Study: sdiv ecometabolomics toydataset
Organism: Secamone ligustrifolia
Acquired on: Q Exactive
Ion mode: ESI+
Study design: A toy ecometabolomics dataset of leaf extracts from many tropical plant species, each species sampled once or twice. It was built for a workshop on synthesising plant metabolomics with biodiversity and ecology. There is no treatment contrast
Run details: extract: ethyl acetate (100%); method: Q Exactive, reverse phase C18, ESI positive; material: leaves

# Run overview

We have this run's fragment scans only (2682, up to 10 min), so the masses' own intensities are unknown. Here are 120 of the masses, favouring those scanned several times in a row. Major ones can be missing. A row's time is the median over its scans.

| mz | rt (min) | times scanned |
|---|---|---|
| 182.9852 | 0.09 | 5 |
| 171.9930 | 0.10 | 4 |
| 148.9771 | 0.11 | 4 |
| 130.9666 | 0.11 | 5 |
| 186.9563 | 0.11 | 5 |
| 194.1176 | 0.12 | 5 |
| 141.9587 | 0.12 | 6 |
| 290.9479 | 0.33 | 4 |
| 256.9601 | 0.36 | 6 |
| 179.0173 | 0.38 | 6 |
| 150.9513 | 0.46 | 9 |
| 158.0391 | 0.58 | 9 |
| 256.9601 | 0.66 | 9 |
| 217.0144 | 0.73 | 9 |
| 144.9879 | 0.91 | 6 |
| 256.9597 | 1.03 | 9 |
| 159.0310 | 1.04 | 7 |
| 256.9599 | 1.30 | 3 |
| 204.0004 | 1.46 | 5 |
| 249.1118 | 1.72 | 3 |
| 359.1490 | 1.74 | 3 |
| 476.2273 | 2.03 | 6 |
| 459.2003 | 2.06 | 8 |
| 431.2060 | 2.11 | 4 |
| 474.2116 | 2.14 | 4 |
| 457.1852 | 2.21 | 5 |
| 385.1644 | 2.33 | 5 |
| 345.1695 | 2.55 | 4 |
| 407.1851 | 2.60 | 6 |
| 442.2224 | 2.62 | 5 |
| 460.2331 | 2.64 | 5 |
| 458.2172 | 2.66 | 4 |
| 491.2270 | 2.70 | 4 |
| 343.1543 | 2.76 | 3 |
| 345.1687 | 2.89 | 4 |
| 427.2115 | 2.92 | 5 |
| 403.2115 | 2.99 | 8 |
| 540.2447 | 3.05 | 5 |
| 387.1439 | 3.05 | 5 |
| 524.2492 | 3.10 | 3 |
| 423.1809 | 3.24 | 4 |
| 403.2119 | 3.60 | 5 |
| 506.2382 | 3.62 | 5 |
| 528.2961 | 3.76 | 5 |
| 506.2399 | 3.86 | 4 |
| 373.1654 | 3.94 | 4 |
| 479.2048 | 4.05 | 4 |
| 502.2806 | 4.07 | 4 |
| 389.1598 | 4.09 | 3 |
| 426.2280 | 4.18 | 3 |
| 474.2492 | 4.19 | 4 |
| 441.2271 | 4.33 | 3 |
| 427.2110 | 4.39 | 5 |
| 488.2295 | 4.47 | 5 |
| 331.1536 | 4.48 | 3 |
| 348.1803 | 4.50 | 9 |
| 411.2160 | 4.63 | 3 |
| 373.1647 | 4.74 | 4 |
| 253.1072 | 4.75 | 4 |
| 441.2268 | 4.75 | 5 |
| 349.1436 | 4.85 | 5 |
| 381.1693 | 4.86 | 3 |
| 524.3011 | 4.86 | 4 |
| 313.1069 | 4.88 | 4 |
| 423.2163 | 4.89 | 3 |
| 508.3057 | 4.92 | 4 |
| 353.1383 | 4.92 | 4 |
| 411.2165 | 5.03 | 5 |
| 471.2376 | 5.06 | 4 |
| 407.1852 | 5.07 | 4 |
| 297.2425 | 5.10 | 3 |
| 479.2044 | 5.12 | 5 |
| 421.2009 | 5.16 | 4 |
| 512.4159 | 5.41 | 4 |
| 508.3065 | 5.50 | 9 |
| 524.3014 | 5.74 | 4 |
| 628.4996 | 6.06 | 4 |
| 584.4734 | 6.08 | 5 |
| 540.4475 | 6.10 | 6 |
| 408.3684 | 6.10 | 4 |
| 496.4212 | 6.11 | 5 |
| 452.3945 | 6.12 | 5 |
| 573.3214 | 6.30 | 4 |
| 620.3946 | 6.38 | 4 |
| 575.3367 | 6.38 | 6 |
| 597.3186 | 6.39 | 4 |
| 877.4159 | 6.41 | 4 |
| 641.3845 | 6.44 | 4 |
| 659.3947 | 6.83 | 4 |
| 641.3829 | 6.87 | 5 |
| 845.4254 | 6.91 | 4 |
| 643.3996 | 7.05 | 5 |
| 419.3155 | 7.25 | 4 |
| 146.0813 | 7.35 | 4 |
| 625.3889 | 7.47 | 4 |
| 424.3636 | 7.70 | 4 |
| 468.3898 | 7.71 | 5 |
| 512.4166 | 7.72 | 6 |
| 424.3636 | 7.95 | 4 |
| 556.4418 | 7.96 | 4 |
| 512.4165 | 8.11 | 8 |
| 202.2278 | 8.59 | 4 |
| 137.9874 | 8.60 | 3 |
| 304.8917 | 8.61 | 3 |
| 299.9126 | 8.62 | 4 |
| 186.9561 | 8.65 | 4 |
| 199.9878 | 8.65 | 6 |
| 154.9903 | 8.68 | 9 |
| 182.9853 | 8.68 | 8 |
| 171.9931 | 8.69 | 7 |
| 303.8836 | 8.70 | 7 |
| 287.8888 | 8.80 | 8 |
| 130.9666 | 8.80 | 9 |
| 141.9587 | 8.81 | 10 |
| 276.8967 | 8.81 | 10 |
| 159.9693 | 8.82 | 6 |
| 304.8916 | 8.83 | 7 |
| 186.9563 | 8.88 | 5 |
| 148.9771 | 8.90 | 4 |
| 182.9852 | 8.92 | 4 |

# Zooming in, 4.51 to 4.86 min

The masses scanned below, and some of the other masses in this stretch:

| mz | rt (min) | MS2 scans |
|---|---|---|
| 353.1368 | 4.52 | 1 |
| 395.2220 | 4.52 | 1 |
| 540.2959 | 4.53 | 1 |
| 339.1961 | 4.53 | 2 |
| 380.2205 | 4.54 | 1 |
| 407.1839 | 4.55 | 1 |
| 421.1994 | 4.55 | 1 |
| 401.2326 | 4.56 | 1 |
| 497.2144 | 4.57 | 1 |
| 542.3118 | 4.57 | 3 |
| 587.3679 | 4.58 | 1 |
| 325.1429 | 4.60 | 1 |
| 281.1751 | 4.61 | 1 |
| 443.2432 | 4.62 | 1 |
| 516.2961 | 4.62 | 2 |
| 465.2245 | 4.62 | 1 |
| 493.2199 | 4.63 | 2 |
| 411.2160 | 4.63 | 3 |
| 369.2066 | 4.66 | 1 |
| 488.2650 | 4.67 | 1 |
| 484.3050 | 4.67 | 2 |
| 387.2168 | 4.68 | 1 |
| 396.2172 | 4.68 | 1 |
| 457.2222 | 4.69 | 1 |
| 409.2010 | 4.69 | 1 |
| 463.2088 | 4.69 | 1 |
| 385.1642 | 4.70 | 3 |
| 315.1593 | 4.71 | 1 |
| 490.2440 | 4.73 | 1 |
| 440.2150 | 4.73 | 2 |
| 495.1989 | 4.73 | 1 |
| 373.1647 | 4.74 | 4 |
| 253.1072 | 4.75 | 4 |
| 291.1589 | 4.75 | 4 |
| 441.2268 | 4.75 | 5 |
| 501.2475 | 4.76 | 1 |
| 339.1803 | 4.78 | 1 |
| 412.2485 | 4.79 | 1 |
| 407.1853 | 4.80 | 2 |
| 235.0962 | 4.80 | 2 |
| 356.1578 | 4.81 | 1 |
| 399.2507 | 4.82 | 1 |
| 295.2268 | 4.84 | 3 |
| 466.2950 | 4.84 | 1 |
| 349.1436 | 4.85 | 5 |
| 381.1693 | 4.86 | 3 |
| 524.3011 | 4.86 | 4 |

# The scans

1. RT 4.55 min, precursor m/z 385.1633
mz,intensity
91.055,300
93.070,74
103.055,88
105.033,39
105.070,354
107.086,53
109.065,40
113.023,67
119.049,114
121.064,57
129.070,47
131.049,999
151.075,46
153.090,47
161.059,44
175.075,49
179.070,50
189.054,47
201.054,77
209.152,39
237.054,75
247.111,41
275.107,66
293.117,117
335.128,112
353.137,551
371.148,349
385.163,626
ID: By mass alone: 113.023 C5H5O3+, 107.086 C8H11+, 105.070 C8H9+, 103.055 C8H7+, 93.070 C7H9+, 91.055 C7H7+. Often a marker: 91.055 (benzyl or tropylium); isomers are possible.

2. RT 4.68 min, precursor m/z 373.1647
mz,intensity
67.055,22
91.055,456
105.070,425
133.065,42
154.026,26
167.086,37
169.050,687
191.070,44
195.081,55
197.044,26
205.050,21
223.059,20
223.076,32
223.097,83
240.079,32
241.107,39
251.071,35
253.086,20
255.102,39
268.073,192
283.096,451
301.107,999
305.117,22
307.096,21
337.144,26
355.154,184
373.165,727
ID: Composition C21H25O6+; not identified further. Class: Linear 1,3-diarylpropanoids.
Peak assignments:
  m/z 91.055 C7H7+
  m/z 105.070 C8H9+
  m/z 133.065 C9H9O+
  m/z 169.050 C8H9O4+
  m/z 191.070 C11H11O3+ loss of C10H14O3
  m/z 195.081 C14H11O+ loss of C7H14O5
  m/z 223.097 C12H15O4+ loss of C9H10O2
  m/z 268.073 C16H12O4+•
  m/z 283.096 C17H15O4+ loss of C4H10O2
  m/z 301.107 C17H17O5+ loss of C4H8O
  m/z 355.154 C21H23O5+ loss of H2O
  m/z 373.165 C21H25O6+ (precursor)

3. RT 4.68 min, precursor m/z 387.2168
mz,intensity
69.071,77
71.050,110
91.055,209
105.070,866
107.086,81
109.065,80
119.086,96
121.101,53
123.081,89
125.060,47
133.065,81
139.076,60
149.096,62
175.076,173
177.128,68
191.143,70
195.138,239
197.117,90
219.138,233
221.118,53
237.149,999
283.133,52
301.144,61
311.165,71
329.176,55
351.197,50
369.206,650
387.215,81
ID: Composition C23H31O5+; not identified further.
Peak assignments:
  m/z 69.071 C5H9+
  m/z 71.050 C4H7O+
  m/z 91.055 C7H7+
  m/z 105.070 C8H9+
  m/z 107.086 C8H11+
  m/z 109.065 C7H9O+
  m/z 119.086 C9H11+
  m/z 121.101 C9H13+
  m/z 123.081 C8H11O+
  m/z 125.060 C7H9O2+
  m/z 133.065 C9H9O+
  m/z 139.076 C8H11O2+
  m/z 149.096 C10H13O+
  m/z 175.076 C11H11O2+
  m/z 177.128 C12H17O+
  m/z 191.143 C13H19O+ loss of C10H12O4
  m/z 195.138 C12H19O2+ loss of C11H12O3
  m/z 197.117 C11H17O3+ loss of C12H14O2
  m/z 219.138 C14H19O2+ loss of C9H12O3
  m/z 221.118 C13H17O3+ loss of C10H14O2
  m/z 237.149 C14H21O3+ loss of C9H10O2
  m/z 283.133 C18H19O3+ loss of C5H12O2
  m/z 301.144 C18H21O4+ loss of C5H10O
  m/z 311.165 C20H23O3+ loss of C3H8O2
  m/z 329.176 C20H25O4+ loss of C3H6O
  m/z 351.197 C23H27O3+ loss of 2 H2O
  m/z 369.206 C23H29O4+ loss of H2O
  m/z 387.215 C23H31O5+ (precursor)

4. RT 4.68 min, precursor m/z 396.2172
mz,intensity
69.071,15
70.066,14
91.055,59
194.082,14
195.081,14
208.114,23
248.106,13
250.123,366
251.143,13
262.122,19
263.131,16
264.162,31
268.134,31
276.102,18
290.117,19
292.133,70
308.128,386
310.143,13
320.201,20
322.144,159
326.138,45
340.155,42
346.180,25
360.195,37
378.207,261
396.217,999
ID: Likely formula C24H29NO4 ([M+H]+, ion C24H30NO4+).
Peak assignments:
  m/z 91.055 C7H7+
  m/z 208.114 C15H14N+ loss of C9H16O4
  m/z 250.123 C17H16NO+ loss of C7H14O3
  m/z 268.134 C17H18NO2+ loss of C7H12O2
  m/z 308.128 C19H18NO3+ loss of C5H12O
  m/z 320.201 C22H26NO+ loss of C2H4O3
  m/z 322.144 C20H20NO3+ loss of C4H10O
  m/z 340.155 C20H22NO4+ loss of C4H8
  m/z 346.180 C23H24NO2+
  m/z 378.207 C24H28NO3+ loss of H2O
  m/z 396.217 C24H30NO4+ (precursor)

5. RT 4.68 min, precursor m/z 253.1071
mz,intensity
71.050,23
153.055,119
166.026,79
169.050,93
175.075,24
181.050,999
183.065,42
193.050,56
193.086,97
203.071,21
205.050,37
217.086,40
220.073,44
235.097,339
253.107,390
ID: Composition C13H17O5+; not identified further.
Peak assignments:
  m/z 153.055 C8H9O3+ loss of C5H8O2
  m/z 169.050 C8H9O4+ loss of C5H8O
  m/z 181.050 C9H9O4+ loss of C4H8O
  m/z 183.065 C9H11O4+ loss of C4H6O
  m/z 193.050 C10H9O4+ loss of C3H8O
  m/z 193.086 C11H13O3+ loss of C2H4O2
  m/z 235.097 C13H15O4+ loss of H2O
  m/z 253.107 C13H17O5+ (precursor)

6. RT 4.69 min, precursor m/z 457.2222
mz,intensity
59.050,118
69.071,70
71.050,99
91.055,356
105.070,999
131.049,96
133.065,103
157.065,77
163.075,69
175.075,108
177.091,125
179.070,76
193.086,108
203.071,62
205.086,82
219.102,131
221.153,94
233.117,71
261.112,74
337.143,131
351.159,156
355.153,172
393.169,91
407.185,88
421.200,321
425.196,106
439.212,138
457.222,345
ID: Tentative composition C26H33O7+.
Peak assignments:
  m/z 59.050 C3H7O+
  m/z 69.071 C5H9+
  m/z 71.050 C4H7O+
  m/z 91.055 C7H7+
  m/z 105.070 C8H9+
  m/z 131.049 C9H7O+
  m/z 133.065 C9H9O+
  m/z 157.065 C11H9O+
  m/z 163.075 C10H11O2+
  m/z 175.075 C11H11O2+
  m/z 177.091 C11H13O2+
  m/z 179.070 C10H11O3+
  m/z 193.086 C11H13O3+
  m/z 203.071 C12H11O3+
  m/z 205.086 C12H13O3+
  m/z 219.102 C13H15O3+
  m/z 261.112 C15H17O4+ loss of C11H16O3
  m/z 337.143 C21H21O4+ loss of C5H12O3
  m/z 351.159 C22H23O4+ loss of C4H10O3
  m/z 425.196 C25H29O6+ loss of CH4O
  m/z 439.212 C26H31O6+ loss of H2O
  m/z 457.222 C26H33O7+ (precursor)

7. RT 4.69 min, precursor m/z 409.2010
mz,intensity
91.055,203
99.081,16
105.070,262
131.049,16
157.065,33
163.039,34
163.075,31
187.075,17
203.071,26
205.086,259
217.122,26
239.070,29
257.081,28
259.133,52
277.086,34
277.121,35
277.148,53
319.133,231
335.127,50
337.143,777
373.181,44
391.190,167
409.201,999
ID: Likely formula C25H28O5 ([M+H]+, ion C25H29O5+).

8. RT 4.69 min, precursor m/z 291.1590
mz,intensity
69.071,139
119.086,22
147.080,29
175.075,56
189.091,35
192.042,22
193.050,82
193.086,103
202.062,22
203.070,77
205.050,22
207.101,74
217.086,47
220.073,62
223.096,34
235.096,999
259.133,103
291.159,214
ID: Composition C17H23O4+; not identified further.
Peak assignments:
  m/z 69.071 C5H9+
  m/z 175.075 C11H11O2+ loss of C6H12O2
  m/z 193.050 C10H9O4+ loss of C7H14
  m/z 193.086 C11H13O3+ loss of C6H10O
  m/z 203.070 C12H11O3+ loss of C5H12O
  m/z 207.101 C12H15O3+ loss of C5H8O
  m/z 217.086 C13H13O3+ loss of C4H10O
  m/z 235.096 C13H15O4+ loss of C4H8
  m/z 259.133 C16H19O3+ loss of CH4O
  m/z 291.159 C17H23O4+ (precursor)

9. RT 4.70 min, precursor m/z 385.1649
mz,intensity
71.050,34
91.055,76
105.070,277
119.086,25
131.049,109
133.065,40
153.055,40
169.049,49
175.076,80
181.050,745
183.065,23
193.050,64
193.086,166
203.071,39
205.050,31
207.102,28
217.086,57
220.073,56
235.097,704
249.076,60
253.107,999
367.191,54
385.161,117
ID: Tentative composition C22H25O6+.
Peak assignments:
  m/z 91.055 C7H7+
  m/z 105.070 C8H9+
  m/z 131.049 C9H7O+
  m/z 133.065 C9H9O+
  m/z 169.049 C8H9O4+
  m/z 175.076 C11H11O2+
  m/z 181.050 C9H9O4+
  m/z 193.050 C10H9O4+ loss of C12H16O2
  m/z 193.086 C11H13O3+ loss of C11H12O3
  m/z 235.097 C13H15O4+ loss of C9H10O2
  m/z 249.076 C13H13O5+ loss of C9H12O
  m/z 253.107 C13H17O5+ loss of C9H8O

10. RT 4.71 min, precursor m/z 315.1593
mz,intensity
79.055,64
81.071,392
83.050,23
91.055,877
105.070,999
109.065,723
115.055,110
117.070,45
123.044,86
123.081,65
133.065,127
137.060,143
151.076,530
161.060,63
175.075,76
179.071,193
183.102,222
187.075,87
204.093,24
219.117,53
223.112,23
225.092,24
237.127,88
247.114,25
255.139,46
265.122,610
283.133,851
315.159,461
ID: Composition C19H23O4+; not identified further.
Peak assignments:
  m/z 79.055 C6H7+
  m/z 81.071 C6H9+
  m/z 91.055 C7H7+
  m/z 105.070 C8H9+
  m/z 109.065 C7H9O+
  m/z 115.055 C9H7+
  m/z 117.070 C9H9+ loss of C10H14O4
  m/z 123.044 C7H7O2+ loss of C12H16O2
  m/z 123.081 C8H11O+ loss of C11H12O3
  m/z 133.065 C9H9O+ loss of C10H14O3
  m/z 137.060 C8H9O2+ loss of C11H14O2
  m/z 151.076 C9H11O2+ loss of C10H12O2
  m/z 161.060 C10H9O2+ loss of C9H14O2
  m/z 175.075 C11H11O2+ loss of C8H12O2
  m/z 179.071 C10H11O3+ loss of C9H12O
  m/z 183.102 C10H15O3+ loss of C9H8O
  m/z 187.075 C12H11O2+ loss of C7H12O2
  m/z 219.117 C17H15+
  m/z 255.139 C17H19O2+ loss of C2H4O2
  m/z 265.122 C18H17O2+
  m/z 283.133 C18H19O3+ loss of CH4O
  m/z 315.159 C19H23O4+ (precursor)

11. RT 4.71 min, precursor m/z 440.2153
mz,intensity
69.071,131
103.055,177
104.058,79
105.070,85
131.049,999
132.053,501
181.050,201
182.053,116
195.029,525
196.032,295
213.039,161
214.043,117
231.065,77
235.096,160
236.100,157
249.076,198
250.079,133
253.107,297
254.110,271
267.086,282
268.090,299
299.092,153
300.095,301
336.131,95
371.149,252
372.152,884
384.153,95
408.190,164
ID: Likely formula C26H30O6 ([M+H]+, ion C26H31O6+). What was isolated is the M+1 isotope of that ion.

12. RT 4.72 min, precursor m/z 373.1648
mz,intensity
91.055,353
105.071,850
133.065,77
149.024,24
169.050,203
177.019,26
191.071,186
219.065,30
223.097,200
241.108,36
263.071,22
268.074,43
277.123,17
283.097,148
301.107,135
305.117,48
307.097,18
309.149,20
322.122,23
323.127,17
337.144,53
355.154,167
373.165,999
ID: Composition C21H25O6+; not identified further. Class: Linear 1,3-diarylpropanoids.
Peak assignments:
  m/z 91.055 C7H7+
  m/z 105.071 C8H9+
  m/z 133.065 C9H9O+
  m/z 169.050 C8H9O4+
  m/z 191.071 C11H11O3+ loss of C10H14O3
  m/z 223.097 C12H15O4+ loss of C9H10O2
  m/z 241.108 C12H17O5+ loss of C9H8O
  m/z 283.097 C17H15O4+ loss of C4H10O2
  m/z 301.107 C17H17O5+ loss of C4H8O
  m/z 305.117 C20H17O3+
  m/z 337.144 C21H21O4+ loss of 2 H2O
  m/z 355.154 C21H23O5+ loss of H2O
  m/z 373.165 C21H25O6+ (precursor)

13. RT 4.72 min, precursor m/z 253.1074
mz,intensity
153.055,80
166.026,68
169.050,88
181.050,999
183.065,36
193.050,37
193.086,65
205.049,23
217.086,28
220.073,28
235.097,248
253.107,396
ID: Composition C13H17O5+; not identified further.
Peak assignments:
  m/z 153.055 C8H9O3+ loss of C5H8O2
  m/z 169.050 C8H9O4+ loss of C5H8O
  m/z 181.050 C9H9O4+ loss of C4H8O
  m/z 193.086 C11H13O3+ loss of C2H4O2
  m/z 235.097 C13H15O4+ loss of H2O
  m/z 253.107 C13H17O5+ (precursor)

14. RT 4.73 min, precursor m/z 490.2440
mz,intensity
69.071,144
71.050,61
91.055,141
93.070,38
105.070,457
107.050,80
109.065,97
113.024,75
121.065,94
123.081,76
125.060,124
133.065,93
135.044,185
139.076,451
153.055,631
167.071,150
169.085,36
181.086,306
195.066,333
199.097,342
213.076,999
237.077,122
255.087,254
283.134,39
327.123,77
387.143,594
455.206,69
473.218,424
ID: Tentative composition C26H36NO8+.
Peak assignments:
  m/z 69.071 C5H9+
  m/z 71.050 C4H7O+
  m/z 91.055 C7H7+
  m/z 105.070 C8H9+
  m/z 107.050 C7H7O+
  m/z 109.065 C7H9O+
  m/z 113.024 C5H5O3+
  m/z 121.065 C8H9O+
  m/z 123.081 C8H11O+
  m/z 125.060 C7H9O2+
  m/z 133.065 C9H9O+
  m/z 135.044 C8H7O2+
  m/z 139.076 C8H11O2+
  m/z 153.055 C8H9O3+
  m/z 167.071 C9H11O3+
  m/z 181.086 C10H13O3+
  m/z 195.066 C10H11O4+
  m/z 199.097 C10H15O4+
  m/z 213.076 C10H13O5+
  m/z 237.077 C12H13O5+
  m/z 255.087 C12H15O6+
  m/z 473.218 C26H33O8+ loss of NH3

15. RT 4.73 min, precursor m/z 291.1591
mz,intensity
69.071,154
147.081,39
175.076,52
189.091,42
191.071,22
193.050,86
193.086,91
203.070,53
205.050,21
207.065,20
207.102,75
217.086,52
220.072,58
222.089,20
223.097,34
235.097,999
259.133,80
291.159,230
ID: Likely formula C17H22O4 ([M+H]+, ion C17H23O4+).
Peak assignments:
  m/z 69.071 C5H9+
  m/z 175.076 C11H11O2+ loss of C6H12O2
  m/z 189.091 C12H13O2+ loss of C5H10O2
  m/z 193.050 C10H9O4+ loss of C7H14
  m/z 193.086 C11H13O3+ loss of C6H10O
  m/z 203.070 C12H11O3+ loss of C5H12O
  m/z 207.102 C12H15O3+ loss of C5H8O
  m/z 217.086 C13H13O3+ loss of C4H10O
  m/z 235.097 C13H15O4+ loss of C4H8
  m/z 291.159 C17H23O4+ (precursor)

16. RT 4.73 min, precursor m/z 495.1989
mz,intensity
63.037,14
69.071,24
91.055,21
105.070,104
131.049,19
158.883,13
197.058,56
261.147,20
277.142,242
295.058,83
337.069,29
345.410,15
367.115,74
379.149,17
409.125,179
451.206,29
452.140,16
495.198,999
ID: Tentative composition C26H32NaO8+.
Peak assignments:
  m/z 69.071 C5H9+
  m/z 91.055 C7H7+
  m/z 105.070 C8H9+
  m/z 131.049 C9H7O+
  m/z 197.058 C11H10NaO2+
  m/z 261.147 C14H22NaO3+
  m/z 277.142 C14H22NaO4+
  m/z 295.058 C15H12NaO5+
  m/z 337.069 C17H14NaO6+ loss of C9H18O2
  m/z 495.198 C26H32NaO8+ (precursor)

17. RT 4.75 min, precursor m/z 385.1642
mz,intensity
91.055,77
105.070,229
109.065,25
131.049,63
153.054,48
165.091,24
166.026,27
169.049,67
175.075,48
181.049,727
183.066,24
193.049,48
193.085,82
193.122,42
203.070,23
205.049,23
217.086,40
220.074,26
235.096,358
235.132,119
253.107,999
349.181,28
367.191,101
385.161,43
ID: Tentative composition C22H25O6+.

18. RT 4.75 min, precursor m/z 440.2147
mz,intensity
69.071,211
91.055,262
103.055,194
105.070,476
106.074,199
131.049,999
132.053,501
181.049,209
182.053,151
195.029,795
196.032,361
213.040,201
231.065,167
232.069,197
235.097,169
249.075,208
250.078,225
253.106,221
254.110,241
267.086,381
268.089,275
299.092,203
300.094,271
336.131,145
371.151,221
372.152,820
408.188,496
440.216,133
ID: Tentative composition C26H31O6+. What was isolated is the M+1 isotope of that ion.

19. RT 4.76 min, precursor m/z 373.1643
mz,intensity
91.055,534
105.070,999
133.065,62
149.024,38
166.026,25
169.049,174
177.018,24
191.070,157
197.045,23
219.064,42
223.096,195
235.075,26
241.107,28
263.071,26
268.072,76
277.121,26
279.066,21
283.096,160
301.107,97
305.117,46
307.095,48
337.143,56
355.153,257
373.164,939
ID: Likely formula C21H24O6 ([M+H]+, ion C21H25O6+). Class: Linear 1,3-diarylpropanoids.
Peak assignments:
  m/z 91.055 C7H7+
  m/z 105.070 C8H9+
  m/z 133.065 C9H9O+
  m/z 169.049 C8H9O4+
  m/z 191.070 C11H11O3+ loss of C10H14O3
  m/z 373.164 C21H25O6+ (precursor)

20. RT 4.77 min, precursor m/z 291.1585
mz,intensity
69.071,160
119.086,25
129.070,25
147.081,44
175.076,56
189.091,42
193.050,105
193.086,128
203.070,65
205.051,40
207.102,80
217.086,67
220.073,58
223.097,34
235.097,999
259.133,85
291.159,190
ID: Likely formula C17H22O4 ([M+H]+, ion C17H23O4+).
Peak assignments:
  m/z 69.071 C5H9+
  m/z 147.081 C10H11O+ loss of C7H12O3
  m/z 175.076 C11H11O2+ loss of C6H12O2
  m/z 189.091 C12H13O2+ loss of C5H10O2
  m/z 193.050 C10H9O4+ loss of C7H14
  m/z 193.086 C11H13O3+ loss of C6H10O
  m/z 203.070 C12H11O3+ loss of C5H12O
  m/z 207.102 C12H15O3+ loss of C5H8O
  m/z 217.086 C13H13O3+ loss of C4H10O
  m/z 235.097 C13H15O4+ loss of C4H8
  m/z 259.133 C16H19O3+ loss of CH4O
  m/z 291.159 C17H23O4+ (precursor)

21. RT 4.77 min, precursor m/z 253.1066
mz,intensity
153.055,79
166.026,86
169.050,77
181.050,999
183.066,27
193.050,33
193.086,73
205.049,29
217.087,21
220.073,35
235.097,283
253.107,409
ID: Composition C13H17O5+; not identified further.
Peak assignments:
  m/z 153.055 C8H9O3+ loss of C5H8O2
  m/z 169.050 C8H9O4+ loss of C5H8O
  m/z 181.050 C9H9O4+ loss of C4H8O
  m/z 193.086 C11H13O3+ loss of C2H4O2
  m/z 235.097 C13H15O4+ loss of H2O
  m/z 253.107 C13H17O5+ (precursor)

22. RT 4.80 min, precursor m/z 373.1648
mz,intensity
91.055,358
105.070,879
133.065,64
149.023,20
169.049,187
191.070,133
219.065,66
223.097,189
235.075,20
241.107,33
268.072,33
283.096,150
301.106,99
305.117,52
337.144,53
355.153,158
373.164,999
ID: Likely formula C21H24O6 ([M+H]+, ion C21H25O6+). Class: Linear 1,3-diarylpropanoids.
Peak assignments:
  m/z 91.055 C7H7+
  m/z 105.070 C8H9+
  m/z 133.065 C9H9O+
  m/z 169.049 C8H9O4+
  m/z 191.070 C11H11O3+ loss of C10H14O3
  m/z 219.065 C12H11O4+ loss of C9H14O2
  m/z 223.097 C12H15O4+ loss of C9H10O2
  m/z 337.144 C21H21O4+ loss of 2 H2O
  m/z 373.164 C21H25O6+ (precursor)

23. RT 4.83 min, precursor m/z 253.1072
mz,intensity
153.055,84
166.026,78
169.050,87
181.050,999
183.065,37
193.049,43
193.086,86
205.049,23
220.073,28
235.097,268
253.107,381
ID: Composition C13H17O5+; not identified further.
Peak assignments:
  m/z 153.055 C8H9O3+ loss of C5H8O2
  m/z 169.050 C8H9O4+ loss of C5H8O
  m/z 181.050 C9H9O4+ loss of C4H8O
  m/z 193.086 C11H13O3+ loss of C2H4O2
  m/z 235.097 C13H15O4+ loss of H2O
  m/z 253.107 C13H17O5+ (precursor)

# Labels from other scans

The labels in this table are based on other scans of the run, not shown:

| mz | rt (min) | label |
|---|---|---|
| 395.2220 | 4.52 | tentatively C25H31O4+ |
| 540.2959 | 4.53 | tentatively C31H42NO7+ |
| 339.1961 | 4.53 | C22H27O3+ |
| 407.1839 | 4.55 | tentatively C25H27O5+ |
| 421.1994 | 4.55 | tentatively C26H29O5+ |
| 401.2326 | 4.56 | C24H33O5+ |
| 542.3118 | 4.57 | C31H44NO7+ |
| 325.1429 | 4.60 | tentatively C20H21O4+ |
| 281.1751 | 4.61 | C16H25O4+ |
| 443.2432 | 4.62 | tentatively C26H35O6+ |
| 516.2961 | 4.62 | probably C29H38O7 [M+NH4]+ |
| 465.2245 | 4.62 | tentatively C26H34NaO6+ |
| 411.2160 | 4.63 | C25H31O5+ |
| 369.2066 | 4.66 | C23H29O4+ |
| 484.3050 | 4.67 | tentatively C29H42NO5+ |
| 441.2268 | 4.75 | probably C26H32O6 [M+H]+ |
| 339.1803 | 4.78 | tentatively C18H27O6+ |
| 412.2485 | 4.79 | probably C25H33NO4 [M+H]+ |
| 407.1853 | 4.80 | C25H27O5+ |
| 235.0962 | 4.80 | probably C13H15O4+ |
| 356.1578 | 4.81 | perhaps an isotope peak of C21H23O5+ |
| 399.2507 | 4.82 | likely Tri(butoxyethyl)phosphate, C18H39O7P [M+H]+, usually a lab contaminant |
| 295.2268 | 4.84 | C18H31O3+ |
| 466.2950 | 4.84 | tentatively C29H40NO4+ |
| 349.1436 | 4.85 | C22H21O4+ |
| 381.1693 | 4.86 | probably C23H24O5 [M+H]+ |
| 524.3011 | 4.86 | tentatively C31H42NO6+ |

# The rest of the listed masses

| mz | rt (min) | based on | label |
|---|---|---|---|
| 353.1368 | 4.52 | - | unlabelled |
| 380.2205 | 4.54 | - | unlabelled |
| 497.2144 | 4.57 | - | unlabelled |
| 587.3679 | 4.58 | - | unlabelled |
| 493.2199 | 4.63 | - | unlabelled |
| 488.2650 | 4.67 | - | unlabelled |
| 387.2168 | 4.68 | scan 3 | C23H31O5+ |
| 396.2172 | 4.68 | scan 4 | probably C24H29NO4 [M+H]+ |
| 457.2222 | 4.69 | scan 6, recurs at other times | tentatively C26H33O7+ (perhaps background, or a peak's tail) |
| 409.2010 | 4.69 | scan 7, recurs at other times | probably C25H28O5 [M+H]+ (perhaps background, or a peak's tail) |
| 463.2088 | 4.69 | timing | probably [M+Na]+ of the molecule that gives 441.2268 (C26H32O6) |
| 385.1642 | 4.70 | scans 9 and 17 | tentatively C22H25O6+ |
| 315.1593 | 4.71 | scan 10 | C19H23O4+ |
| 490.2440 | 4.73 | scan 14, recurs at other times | tentatively C26H36NO8+ (perhaps background, or a peak's tail) |
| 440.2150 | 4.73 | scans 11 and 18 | perhaps an isotope peak of C26H31O6+ |
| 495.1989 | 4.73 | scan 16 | tentatively C26H32NaO8+ |
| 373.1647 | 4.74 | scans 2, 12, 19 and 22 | probably C21H24O6 [M+H]+ |
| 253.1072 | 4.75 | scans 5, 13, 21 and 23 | C13H17O5+ |
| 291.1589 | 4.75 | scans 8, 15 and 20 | probably C17H22O4 [M+H]+ |
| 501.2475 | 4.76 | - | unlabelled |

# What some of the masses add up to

- At 4.75 min, 2 masses probably come from one molecule, C26H32O6: 441.2268 [M+H]+ and 463.2088 [M+Na]+.